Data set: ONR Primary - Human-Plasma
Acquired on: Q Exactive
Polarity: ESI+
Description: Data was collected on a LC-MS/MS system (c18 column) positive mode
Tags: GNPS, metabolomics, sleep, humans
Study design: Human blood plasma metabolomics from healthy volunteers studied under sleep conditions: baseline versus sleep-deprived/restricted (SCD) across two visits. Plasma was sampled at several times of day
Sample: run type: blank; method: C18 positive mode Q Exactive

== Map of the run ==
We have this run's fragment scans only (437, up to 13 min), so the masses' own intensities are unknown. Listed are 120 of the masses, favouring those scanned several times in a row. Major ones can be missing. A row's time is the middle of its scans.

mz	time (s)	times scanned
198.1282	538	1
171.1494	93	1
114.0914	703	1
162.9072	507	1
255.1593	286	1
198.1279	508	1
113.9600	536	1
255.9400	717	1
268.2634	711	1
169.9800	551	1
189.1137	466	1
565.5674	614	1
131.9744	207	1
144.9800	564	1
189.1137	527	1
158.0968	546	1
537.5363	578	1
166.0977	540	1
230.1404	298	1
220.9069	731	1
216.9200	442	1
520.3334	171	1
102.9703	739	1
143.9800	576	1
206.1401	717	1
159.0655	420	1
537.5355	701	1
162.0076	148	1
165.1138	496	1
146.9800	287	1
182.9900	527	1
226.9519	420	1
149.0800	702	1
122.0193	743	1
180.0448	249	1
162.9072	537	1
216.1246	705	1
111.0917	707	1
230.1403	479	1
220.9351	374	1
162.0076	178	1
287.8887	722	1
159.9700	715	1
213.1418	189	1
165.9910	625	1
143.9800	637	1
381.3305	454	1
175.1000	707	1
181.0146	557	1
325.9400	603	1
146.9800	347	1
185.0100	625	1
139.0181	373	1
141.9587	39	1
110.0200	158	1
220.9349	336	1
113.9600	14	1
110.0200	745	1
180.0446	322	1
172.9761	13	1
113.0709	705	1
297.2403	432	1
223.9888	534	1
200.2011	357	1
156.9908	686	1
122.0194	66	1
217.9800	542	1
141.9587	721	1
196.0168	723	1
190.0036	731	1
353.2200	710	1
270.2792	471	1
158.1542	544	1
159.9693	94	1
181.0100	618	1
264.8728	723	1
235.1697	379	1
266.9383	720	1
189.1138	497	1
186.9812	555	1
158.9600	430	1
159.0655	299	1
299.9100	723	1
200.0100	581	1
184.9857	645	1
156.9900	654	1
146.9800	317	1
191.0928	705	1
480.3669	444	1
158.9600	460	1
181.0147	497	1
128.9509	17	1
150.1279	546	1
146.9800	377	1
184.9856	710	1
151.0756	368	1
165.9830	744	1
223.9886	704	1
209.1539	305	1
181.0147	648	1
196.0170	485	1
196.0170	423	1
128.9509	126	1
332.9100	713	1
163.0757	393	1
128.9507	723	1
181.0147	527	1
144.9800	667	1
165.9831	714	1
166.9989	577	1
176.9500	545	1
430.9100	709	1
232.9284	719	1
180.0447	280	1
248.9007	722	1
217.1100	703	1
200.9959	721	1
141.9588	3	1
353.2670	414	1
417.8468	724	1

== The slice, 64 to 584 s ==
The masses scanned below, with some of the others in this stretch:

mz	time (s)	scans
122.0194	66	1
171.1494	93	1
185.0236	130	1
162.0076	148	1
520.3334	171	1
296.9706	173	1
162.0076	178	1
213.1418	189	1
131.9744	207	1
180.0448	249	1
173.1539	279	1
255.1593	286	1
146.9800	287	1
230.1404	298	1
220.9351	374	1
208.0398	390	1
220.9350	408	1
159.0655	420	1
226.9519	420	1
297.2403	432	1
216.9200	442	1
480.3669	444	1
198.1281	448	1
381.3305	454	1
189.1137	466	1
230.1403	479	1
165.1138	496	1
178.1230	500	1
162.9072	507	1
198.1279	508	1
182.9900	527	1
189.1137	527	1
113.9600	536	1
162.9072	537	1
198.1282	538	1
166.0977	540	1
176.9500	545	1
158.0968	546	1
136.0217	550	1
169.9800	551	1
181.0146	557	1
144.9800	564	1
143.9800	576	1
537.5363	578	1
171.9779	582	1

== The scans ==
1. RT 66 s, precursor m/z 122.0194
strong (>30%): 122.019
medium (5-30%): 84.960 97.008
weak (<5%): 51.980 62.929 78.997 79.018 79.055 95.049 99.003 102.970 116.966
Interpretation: No confident formula. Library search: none.

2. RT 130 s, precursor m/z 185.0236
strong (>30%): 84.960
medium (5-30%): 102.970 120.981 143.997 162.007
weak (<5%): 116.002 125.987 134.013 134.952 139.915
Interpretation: Reads as calcium adduct ion (CaC5H9N2O3+).

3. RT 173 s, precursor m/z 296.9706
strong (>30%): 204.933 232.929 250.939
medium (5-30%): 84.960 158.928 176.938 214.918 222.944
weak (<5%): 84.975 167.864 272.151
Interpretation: Likely inorganic or metal-containing ion.

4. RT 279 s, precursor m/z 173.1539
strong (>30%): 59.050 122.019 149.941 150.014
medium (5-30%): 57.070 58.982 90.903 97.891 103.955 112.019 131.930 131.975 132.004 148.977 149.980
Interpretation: Composition C10H21O2+; not identified further. Some main peaks are unassigned, so the spectrum may be mixed.

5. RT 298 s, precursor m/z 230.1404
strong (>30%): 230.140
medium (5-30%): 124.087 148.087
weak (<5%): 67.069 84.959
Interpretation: Composition C12H16N5+; not identified further. This scan alone may not settle the call.
Annotated peaks:
- 230.140 = precursor
- 148.087 = C8H10N3+ loss of C4H6N2
- 124.087 = C6H10N3+ loss of C6H6N2

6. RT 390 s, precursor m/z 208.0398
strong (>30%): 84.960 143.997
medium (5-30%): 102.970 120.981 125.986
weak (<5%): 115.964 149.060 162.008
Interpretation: Reads as calcium adduct ion (CaC7H10N3O2+).

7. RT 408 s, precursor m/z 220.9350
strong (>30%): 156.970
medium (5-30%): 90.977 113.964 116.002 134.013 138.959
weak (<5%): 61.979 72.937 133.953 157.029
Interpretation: Likely inorganic or metal-containing ion.

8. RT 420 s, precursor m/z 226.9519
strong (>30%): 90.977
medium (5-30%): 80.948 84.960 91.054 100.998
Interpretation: Likely salt cluster ion.

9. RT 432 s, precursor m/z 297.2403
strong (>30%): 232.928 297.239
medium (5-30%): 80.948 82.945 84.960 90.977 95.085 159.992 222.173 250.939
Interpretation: Likely inorganic or metal-containing ion. This scan alone may not settle the call.

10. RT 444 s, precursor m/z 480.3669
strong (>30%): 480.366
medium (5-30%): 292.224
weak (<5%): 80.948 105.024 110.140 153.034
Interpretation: Best ion formula, uncertain: C26H51NNaO5+. This scan alone may not settle the call.
Annotated peaks:
- 480.366 = precursor
- 292.224 = C16H31NNaO2+ loss of C10H20O3

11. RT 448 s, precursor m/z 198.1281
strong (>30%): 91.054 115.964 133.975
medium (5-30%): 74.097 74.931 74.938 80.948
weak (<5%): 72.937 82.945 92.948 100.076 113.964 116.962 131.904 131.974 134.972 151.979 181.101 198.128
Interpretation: Composition C14H16N+; not identified further. Some main peaks are unassigned, so the spectrum may be mixed.

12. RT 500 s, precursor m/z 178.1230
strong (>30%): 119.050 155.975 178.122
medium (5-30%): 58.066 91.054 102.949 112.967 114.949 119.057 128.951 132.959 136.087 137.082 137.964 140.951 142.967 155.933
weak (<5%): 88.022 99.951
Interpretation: Precursor loses C3H9N to 119.050. No confident formula. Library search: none.

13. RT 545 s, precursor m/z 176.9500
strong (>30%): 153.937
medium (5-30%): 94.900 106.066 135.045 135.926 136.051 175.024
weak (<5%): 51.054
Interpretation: Likely inorganic or metal-containing ion.

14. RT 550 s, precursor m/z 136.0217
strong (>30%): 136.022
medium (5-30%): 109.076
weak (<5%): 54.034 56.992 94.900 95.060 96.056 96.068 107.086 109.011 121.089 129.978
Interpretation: No confident formula. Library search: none.

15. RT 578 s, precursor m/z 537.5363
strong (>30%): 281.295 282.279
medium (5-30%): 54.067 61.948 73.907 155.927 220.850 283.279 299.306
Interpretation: [M+H]+ of C34H68N2O2; a weak lead is N-[2-(hexadecanoylamino)ethyl]hexadecanamide, CCCCCCCCCCCCCCCC(=O)NCCNC(=O)CCCCCCCCCCCCCCC or something close to it. Class: Fatty Acyls.
Annotated peaks:
- 299.306 = C18H39N2O+
- 282.279 = C18H36NO+
- 281.295 = C18H37N2+

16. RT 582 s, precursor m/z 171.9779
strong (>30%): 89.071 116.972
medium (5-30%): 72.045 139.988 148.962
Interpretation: No confident formula. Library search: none.

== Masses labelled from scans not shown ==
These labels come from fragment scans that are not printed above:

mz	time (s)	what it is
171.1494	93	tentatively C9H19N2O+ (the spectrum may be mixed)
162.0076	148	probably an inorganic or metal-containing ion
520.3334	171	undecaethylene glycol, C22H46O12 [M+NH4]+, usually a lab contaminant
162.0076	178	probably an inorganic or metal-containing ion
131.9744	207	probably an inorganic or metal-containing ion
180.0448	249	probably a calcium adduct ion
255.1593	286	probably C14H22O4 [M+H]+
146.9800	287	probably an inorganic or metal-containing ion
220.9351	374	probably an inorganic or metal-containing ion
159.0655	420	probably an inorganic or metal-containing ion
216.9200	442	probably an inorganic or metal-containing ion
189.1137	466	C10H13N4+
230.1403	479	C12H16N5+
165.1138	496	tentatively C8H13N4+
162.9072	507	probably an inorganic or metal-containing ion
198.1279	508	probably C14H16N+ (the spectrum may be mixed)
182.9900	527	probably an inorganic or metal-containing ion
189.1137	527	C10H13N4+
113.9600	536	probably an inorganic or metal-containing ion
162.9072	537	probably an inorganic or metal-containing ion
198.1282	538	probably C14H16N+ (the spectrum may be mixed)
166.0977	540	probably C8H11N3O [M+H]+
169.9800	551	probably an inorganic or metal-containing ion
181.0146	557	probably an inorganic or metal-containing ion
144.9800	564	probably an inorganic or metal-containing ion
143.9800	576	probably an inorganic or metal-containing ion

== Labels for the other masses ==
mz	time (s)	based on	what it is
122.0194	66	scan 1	no label
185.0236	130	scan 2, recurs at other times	probably a calcium adduct ion (perhaps background, or a peak's tail)
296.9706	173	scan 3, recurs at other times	probably an inorganic or metal-containing ion (perhaps background, or a peak's tail)
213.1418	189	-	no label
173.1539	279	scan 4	probably C10H21O2+ (the spectrum may be mixed)
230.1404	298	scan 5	probably C12H16N5+
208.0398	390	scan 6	probably a calcium adduct ion
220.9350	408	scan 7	probably an inorganic or metal-containing ion
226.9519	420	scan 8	probably a salt cluster ion
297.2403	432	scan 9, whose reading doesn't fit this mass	no label
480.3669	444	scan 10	tentatively C26H51NNaO5+
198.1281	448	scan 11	probably C14H16N+ (the spectrum may be mixed)
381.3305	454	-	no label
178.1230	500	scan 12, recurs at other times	no label (perhaps background, or a peak's tail)
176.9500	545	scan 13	probably an inorganic or metal-containing ion
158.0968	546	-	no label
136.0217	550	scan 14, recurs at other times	no label (perhaps background, or a peak's tail)
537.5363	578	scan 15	tentatively N-[2-(hexadecanoylamino)ethyl]hexadecanamide or an isomer, C34H68N2O2 [M+H]+, usually a lab contaminant
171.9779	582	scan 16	no label